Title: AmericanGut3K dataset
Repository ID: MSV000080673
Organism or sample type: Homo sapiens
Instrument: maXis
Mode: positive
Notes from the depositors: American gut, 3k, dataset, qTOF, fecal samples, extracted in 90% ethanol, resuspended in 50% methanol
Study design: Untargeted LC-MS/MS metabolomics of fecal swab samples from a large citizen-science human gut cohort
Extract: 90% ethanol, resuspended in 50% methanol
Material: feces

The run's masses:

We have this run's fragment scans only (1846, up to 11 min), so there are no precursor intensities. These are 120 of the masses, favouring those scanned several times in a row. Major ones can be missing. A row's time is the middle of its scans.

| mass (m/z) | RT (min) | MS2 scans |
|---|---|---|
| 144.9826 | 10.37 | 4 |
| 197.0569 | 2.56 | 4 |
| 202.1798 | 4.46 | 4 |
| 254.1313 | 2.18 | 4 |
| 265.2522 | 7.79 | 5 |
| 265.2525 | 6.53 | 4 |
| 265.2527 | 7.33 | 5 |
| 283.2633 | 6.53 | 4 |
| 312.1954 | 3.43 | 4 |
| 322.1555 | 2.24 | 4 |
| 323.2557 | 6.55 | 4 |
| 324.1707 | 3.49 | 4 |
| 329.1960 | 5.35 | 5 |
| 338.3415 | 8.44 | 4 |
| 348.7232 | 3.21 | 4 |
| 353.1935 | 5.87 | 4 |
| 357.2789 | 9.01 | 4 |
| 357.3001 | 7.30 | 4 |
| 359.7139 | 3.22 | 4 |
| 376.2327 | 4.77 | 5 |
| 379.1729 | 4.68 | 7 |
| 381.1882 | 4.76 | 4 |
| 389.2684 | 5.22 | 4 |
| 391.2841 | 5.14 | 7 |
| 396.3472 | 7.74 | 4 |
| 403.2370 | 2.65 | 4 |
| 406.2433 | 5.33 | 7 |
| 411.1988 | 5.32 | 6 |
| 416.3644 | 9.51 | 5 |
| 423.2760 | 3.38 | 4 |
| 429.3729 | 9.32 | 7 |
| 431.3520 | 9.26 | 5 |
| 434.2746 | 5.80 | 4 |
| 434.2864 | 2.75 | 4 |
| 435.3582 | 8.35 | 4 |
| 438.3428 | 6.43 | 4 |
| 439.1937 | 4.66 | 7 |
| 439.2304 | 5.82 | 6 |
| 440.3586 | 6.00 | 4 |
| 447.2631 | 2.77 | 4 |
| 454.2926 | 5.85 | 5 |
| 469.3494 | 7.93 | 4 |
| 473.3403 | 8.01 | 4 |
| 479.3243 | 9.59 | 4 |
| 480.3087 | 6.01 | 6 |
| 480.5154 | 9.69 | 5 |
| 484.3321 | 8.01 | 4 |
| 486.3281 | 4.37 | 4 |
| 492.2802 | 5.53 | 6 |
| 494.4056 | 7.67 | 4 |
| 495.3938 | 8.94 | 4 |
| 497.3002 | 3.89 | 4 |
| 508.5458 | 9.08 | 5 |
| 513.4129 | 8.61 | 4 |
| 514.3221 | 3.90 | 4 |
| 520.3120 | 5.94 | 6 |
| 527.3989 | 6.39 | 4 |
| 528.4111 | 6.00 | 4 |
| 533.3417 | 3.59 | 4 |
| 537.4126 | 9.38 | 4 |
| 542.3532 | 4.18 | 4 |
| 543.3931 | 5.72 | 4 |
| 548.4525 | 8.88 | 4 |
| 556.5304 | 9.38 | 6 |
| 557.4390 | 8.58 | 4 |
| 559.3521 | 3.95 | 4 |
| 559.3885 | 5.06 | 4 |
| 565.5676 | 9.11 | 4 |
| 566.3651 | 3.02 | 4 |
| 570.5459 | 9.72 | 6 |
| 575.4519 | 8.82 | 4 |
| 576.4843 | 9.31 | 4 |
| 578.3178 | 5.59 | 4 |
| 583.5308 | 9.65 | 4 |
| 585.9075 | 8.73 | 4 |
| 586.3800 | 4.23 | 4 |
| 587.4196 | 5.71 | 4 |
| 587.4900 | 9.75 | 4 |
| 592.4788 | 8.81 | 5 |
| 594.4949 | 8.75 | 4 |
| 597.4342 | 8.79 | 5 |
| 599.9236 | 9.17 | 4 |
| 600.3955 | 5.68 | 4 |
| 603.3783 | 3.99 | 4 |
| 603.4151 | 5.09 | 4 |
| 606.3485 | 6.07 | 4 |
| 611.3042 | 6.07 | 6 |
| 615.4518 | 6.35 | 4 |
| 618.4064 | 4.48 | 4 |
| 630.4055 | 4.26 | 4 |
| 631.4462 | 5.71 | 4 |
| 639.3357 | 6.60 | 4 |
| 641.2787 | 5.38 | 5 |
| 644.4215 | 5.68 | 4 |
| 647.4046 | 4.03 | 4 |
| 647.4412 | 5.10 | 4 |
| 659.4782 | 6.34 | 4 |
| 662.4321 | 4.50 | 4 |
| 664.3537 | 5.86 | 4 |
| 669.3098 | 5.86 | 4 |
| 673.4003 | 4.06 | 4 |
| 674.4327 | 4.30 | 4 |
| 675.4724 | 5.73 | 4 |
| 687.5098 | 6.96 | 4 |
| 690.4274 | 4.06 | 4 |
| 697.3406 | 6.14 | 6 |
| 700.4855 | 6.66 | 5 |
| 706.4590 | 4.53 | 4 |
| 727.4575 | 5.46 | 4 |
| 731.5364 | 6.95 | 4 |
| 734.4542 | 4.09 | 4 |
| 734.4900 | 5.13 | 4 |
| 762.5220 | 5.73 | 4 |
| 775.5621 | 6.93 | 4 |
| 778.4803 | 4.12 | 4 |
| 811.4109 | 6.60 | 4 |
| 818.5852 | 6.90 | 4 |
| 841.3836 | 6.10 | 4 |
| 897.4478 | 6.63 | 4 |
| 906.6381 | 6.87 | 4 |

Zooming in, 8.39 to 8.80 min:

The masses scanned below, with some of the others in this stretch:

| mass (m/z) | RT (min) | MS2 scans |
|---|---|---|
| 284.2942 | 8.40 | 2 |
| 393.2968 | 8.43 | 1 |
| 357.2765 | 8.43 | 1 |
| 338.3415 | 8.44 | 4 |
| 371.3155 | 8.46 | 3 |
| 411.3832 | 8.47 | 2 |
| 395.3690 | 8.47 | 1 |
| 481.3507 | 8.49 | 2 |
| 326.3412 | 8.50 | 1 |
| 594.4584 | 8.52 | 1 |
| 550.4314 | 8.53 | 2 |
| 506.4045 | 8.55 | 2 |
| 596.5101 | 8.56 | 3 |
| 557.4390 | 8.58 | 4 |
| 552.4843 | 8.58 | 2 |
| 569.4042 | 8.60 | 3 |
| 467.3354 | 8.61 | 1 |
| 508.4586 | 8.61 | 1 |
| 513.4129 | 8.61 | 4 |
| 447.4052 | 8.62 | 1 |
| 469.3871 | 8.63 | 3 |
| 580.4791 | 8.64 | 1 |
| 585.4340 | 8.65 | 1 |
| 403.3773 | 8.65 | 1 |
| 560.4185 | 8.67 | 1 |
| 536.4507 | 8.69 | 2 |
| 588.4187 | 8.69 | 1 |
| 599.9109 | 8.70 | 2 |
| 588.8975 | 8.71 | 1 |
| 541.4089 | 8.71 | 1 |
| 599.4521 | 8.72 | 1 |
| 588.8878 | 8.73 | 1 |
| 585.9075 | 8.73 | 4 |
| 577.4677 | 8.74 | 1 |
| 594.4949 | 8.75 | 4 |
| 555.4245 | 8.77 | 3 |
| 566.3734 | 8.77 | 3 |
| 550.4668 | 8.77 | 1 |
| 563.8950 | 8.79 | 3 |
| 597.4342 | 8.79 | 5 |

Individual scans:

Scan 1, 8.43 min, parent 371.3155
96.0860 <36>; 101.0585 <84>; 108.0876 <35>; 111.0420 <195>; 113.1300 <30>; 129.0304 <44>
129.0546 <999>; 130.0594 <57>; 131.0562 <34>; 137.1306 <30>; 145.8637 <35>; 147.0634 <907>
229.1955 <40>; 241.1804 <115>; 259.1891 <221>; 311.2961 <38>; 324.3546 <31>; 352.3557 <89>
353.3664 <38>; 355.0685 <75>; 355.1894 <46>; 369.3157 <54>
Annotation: The ion is C22H43O4+. A better scan would help confirm this.
Annotated peaks: 259.1891 C14H27O4+; 241.1804 C14H25O3+; 129.0546 C6H9O3+; 101.0585 C5H9O2+

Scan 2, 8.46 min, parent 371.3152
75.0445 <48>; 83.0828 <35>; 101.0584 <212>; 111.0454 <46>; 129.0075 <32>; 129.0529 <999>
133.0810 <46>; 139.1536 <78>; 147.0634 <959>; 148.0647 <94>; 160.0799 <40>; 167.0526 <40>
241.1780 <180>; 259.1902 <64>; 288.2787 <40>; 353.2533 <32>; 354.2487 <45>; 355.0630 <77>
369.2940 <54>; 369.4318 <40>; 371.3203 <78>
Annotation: The ion is C22H43O4+. A better scan would help confirm this. Much of the strong signal is not assigned to this ion.

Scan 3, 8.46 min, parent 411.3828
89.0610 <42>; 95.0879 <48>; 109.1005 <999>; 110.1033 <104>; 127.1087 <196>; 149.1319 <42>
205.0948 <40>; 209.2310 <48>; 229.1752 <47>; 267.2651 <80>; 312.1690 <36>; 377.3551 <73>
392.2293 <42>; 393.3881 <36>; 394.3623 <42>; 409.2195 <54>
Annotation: Likely formula C26H50O3 ([M+H]+, ion C26H51O3+). A better scan would help confirm this.
Annotated peaks: 149.1319 C11H17+; 109.1005 C8H13+
Ranked candidates for C26H50O3 [M+H]+: 4-(oxolan-2-yl)butan-2-yl octadecanoate, CCCCCCCCCCCCCCCCCC(=O)OC(C)CCC1CCCO1 (11%); something else (89%)

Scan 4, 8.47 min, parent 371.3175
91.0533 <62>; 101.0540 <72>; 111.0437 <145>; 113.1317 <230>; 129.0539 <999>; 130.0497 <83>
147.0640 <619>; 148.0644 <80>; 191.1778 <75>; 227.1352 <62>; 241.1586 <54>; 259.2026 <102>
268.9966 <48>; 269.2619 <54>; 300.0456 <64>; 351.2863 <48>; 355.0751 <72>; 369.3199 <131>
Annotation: Tentatively Di(2-ethylhexyl) adipate, CCCCC(CC)COC(=O)CCCCC(=O)OCC(CC)CCCC (C22H42O4, [M+H]+). Class: Fatty Acyls.
Annotated peaks: 191.1778 C14H23+; 147.0640 C6H11O4+; 129.0539 C6H9O3+; 113.1317 C8H17+; 111.0437 C6H7O2+; 91.0533 C7H7+
Ranked candidates for C22H42O4 [M+H]+: Di(2-ethylhexyl) adipate, CCCCC(CC)COC(=O)CCCCC(=O)OCC(CC)CCCC (66%); bis(2,2,4-trimethylpentyl) hexanedioate, CC(C)CC(C)(C)COC(=O)CCCCC(=O)OCC(C)(C)CC(C)C (5%); Dioctyl adipate, CCCCCCCCOC(=O)CCCCC(=O)OCCCCCCCC (4%); something else (25%)

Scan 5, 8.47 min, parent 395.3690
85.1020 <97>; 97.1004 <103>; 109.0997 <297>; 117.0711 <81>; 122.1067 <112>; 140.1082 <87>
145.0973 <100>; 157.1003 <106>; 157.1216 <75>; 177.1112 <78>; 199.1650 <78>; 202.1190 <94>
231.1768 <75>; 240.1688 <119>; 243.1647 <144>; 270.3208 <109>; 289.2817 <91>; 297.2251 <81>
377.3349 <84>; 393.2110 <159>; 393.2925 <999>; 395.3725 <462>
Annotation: Ion formula probably C29H47+. A better scan would help confirm this. Much of the strong signal is not assigned to this ion.

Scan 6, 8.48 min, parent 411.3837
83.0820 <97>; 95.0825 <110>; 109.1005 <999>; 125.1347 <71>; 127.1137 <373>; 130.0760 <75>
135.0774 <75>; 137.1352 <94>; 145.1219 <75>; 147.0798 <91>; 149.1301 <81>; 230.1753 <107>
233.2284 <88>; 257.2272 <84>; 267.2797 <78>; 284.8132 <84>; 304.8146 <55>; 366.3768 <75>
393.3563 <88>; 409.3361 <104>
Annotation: Ion formula probably C26H51O3+.
Annotated peaks: 145.1219 C8H17O2+; 109.1005 C8H13+
Ranked candidates for C26H50O3 [M+H]+: 4-(oxolan-2-yl)butan-2-yl octadecanoate, CCCCCCCCCCCCCCCCCC(=O)OC(C)CCC1CCCO1 (16%); 6-(oxiran-2-yl)hexyl octadecanoate, CCCCCCCCCCCCCCCCCC(=O)OCCCCCCC1CO1 (14%); something else (70%)

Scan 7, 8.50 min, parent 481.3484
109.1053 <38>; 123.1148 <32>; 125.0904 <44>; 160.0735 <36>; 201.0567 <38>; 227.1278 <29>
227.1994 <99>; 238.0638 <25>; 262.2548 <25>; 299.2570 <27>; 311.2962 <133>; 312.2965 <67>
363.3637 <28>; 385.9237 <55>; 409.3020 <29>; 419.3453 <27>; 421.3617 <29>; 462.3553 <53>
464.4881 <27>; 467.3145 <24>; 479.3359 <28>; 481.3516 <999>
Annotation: Ion formula probably C26H50NaO6+. This ion alone may not settle the call.

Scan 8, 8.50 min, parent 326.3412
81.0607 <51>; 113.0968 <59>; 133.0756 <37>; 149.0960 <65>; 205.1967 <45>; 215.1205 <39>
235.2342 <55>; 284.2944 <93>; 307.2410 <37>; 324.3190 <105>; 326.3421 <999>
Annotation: Ion formula probably C21H44NO+. A better scan would help confirm this.

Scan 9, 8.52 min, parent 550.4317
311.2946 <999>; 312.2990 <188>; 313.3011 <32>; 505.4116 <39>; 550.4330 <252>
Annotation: Ion formula probably C29H60NO8+. This ion alone may not settle the call.
Annotated peaks: 550.4330 C29H60NO8+ precursor; 311.2946 C20H39O2+

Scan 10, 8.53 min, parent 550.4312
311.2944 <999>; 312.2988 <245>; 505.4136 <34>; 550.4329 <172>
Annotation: Ion formula probably C29H60NO8+. This ion alone may not settle the call.
Annotated peaks: 550.4329 C29H60NO8+ precursor; 311.2944 C20H39O2+

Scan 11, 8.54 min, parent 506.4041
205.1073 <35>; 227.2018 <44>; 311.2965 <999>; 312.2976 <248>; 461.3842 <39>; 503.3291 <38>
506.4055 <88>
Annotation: Ion formula probably C27H56NO7+. This ion alone may not settle the call.

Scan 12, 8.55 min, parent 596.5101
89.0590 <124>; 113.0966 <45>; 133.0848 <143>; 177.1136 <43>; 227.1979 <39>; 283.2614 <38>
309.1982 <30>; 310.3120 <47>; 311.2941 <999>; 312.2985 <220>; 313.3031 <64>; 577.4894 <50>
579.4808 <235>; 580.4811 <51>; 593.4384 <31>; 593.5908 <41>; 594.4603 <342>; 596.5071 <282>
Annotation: Tentatively CCCCCCCCCCCCCCCCCCOCCOCCOCCOCCOCCOCCOCCO or a related isomer (C32H66O8, [M+NH4]+).
Annotated peaks: 596.5071 C32H70NO8+ precursor; 579.4808 C32H67O8+; 311.2941 C20H39O2+; 113.0966 C7H13O+

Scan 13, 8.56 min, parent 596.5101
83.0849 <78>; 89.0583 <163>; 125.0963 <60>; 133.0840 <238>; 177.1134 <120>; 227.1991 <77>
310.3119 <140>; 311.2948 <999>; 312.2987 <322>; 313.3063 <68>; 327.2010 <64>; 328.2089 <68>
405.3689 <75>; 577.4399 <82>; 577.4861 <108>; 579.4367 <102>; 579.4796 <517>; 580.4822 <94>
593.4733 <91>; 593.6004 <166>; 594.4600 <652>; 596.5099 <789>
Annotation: Ion formula probably C32H70NO8+. A better scan would help confirm this.

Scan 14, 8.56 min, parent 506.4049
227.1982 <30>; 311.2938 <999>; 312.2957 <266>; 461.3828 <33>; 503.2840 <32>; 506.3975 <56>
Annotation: Tentative formulas, best first: C27H56NO7+, score 0.50. The first would be C27H52O7 as [M+NH4]+.

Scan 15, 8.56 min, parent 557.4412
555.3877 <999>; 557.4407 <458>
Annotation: Ion formula probably C30H62NaO7+. This ion alone may not settle the call. Much of the strong signal is not assigned to this ion.

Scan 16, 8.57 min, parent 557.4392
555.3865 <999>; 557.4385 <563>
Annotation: Ion formula probably C30H62NaO7+. This ion alone may not settle the call. Much of the strong signal is not assigned to this ion.

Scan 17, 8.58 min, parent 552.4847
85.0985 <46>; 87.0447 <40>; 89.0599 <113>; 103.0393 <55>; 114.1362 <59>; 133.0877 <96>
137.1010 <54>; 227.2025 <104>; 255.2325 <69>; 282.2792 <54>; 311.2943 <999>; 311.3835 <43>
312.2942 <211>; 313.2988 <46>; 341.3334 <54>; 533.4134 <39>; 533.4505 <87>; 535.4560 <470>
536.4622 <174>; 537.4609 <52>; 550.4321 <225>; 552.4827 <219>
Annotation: Likely formula C30H62O7 ([M+NH4]+, ion C30H66NO7+).

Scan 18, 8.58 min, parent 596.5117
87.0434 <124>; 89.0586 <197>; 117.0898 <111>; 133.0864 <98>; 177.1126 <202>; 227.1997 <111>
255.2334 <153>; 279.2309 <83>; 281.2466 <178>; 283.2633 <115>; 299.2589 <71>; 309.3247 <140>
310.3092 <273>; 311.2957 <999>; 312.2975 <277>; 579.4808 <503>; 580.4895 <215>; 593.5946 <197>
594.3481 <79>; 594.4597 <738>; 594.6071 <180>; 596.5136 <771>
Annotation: Low-mass fragments fit 133.0864 C6H13O3+, 89.0586 C4H9O2+, 87.0434 C4H7O2+. Possible markers: 89.0586 (polyethylene glycol unit).

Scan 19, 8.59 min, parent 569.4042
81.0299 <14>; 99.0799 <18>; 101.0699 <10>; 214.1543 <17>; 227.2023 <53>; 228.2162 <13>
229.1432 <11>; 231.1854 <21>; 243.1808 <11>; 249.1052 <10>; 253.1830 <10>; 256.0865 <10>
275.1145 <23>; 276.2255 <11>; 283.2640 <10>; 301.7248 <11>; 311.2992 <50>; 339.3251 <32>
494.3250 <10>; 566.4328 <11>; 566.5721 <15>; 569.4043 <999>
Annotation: Ion formula probably C30H58NaO8+. A better scan would help confirm this.

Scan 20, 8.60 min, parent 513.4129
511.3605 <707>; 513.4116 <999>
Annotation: Ion formula probably C28H58NaO6+. This ion alone may not settle the call.

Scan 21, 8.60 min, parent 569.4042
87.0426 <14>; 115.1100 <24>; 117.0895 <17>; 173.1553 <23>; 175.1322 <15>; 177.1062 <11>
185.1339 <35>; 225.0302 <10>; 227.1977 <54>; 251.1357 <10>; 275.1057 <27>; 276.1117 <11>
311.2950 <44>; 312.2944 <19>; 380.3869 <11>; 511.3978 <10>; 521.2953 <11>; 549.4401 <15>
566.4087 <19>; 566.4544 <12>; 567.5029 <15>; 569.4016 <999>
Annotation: Ion formula probably C30H58NaO8+. A better scan would help confirm this.

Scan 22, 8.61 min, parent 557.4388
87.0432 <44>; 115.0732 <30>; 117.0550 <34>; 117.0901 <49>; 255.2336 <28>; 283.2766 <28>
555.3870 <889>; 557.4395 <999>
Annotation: Elutes with scan 17, and the two masses fit one molecule, C30H62O7, as [M+NH4]+ there and [M+Na]+ here. That would make the ion C30H62NaO7+.

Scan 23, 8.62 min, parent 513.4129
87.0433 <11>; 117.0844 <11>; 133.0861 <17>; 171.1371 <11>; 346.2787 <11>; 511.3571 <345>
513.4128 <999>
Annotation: Ion formula probably C28H58NaO6+. This ion alone may not settle the call.

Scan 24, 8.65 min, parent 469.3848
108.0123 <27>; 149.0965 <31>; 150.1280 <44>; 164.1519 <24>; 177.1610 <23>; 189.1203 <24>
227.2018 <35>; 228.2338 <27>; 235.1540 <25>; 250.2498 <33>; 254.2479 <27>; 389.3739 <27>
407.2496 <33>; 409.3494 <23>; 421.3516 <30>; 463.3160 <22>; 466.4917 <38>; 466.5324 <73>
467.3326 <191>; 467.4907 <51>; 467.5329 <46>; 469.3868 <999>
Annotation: Low-mass fragments fit 150.1280 C10H16N+, 149.0965 C10H13O+.

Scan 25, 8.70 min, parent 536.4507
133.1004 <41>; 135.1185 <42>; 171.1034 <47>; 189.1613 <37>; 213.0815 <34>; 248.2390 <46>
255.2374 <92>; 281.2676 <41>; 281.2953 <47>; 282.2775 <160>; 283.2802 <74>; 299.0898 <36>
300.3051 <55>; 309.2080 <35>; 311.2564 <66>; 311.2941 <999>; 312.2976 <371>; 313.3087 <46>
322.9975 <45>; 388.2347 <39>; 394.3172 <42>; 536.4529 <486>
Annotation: The ion is C29H62NO7+. A better scan would help confirm this.

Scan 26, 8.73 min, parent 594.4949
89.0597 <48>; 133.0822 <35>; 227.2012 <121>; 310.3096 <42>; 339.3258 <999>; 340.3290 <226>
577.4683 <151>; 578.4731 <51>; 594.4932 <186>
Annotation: Likely formula C32H64O8 ([M+NH4]+, ion C32H68NO8+). Much of the strong signal is not assigned to this ion.

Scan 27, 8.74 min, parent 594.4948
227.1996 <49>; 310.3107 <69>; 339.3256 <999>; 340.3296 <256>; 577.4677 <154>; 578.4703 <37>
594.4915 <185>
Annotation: Likely formula C32H64O8 ([M+NH4]+, ion C32H68NO8+). Much of the strong signal is not assigned to this ion.

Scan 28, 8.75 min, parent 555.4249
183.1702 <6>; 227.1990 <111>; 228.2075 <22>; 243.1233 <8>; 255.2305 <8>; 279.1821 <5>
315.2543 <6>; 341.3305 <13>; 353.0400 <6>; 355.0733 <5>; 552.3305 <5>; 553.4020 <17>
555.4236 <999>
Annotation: Likely CCCCCCCCCCCC(=O)OCCOCCOCCOCCOCCOCCCCCCCC or a close isomer (C30H60O7, [M+Na]+).
Annotated peaks: 555.4236 C30H60NaO7+ precursor; 315.2543 C18H35O4+; 255.2305 C16H31O2+; 243.1233 C12H19O5+; 227.1990 C14H27O2+

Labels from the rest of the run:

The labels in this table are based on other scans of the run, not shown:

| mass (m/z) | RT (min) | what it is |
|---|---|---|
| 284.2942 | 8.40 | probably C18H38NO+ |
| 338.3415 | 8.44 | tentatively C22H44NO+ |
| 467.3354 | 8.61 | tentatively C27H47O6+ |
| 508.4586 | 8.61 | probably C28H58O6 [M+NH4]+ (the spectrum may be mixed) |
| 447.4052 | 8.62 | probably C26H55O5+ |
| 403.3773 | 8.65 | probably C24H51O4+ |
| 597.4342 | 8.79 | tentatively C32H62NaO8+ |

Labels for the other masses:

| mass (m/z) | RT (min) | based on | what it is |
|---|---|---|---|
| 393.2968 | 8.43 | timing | probably [M+Na]+ of the molecule that gives 371.3155 (tentatively Di(2-ethylhexyl) adipate), usually a lab contaminant |
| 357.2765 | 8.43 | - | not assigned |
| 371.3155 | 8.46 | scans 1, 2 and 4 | tentatively Di(2-ethylhexyl) adipate, C22H42O4 [M+H]+, usually a lab contaminant |
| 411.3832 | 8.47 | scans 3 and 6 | probably C26H50O3 [M+H]+ |
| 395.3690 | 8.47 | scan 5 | tentatively C29H47+ (the spectrum may be mixed) |
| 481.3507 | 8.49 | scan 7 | tentatively C26H50NaO6+ |
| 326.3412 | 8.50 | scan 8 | tentatively C21H44NO+ |
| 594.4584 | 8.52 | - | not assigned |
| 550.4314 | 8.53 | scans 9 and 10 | tentatively C29H60NO8+ |
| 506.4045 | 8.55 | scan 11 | tentatively C27H56NO7+ |
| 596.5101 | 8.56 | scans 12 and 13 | tentatively CCCCCCCCCCCCCCCCCCOCCOCCOCCOCCOCCOCCOCCO or an isomer, C32H66O8 [M+NH4]+, usually a lab contaminant |
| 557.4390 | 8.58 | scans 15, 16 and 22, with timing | probably [M+Na]+ of the molecule that gives 552.4843 (C30H62O7) |
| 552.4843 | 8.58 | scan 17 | probably C30H62O7 [M+NH4]+ |
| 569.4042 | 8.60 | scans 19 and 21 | tentatively C30H58NaO8+ |
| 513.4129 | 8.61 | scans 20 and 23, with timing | probably [M+Na]+ of the molecule that gives 508.4586 (C28H58O6) |
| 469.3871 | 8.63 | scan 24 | not assigned |
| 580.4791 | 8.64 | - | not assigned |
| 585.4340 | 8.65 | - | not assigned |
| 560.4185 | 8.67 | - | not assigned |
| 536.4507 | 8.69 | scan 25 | probably C29H62NO7+ |
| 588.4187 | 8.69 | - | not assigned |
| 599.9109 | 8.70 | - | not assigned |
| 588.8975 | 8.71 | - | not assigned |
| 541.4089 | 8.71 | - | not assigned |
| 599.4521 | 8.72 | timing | probably [M+Na]+ of the molecule that gives 594.4949 (C32H64O8) |
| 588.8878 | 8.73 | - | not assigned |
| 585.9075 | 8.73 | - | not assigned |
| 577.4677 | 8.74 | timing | probably [M+H]+ of the molecule that gives 594.4949 (C32H64O8) |
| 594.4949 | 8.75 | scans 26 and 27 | probably C32H64O8 [M+NH4]+ (the spectrum may be mixed) |
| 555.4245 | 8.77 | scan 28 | likely CCCCCCCCCCCC(=O)OCCOCCOCCOCCOCCOCCCCCCCC or an isomer, C30H60O7 [M+Na]+, usually a lab contaminant |
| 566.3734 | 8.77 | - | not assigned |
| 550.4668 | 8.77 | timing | probably [M+NH4]+ of the molecule that gives 555.4245 (likely CCCCCCCCCCCC(=O)OCCOCCOCCOCCOCCOCCCCCCCC or an isomer), usually a lab contaminant |
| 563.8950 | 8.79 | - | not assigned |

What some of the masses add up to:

- At 8.46 min, 2 masses probably come from one molecule, tentatively Di(2-ethylhexyl) adipate (C22H42O4), usually a lab contaminant: 371.3155 [M+H]+ and 393.2968 [M+Na]+.
- At 8.58 min, 2 masses probably come from one molecule, C30H62O7: 552.4843 [M+NH4]+ and 557.4390 [M+Na]+.
- At 8.61 min, 2 masses probably come from one molecule, C28H58O6: 508.4586 [M+NH4]+ and 513.4129 [M+Na]+.
- At 8.75 min, 3 masses probably come from one molecule, C32H64O8: 594.4949 [M+NH4]+, 577.4677 [M+H]+ and 599.4521 [M+Na]+.
- At 8.77 min, 2 masses probably come from one molecule, likely CCCCCCCCCCCC(=O)OCCOCCOCCOCCOCCOCCCCCCCC or an isomer (C30H60O7), usually a lab contaminant: 555.4245 [M+Na]+ and 550.4668 [M+NH4]+.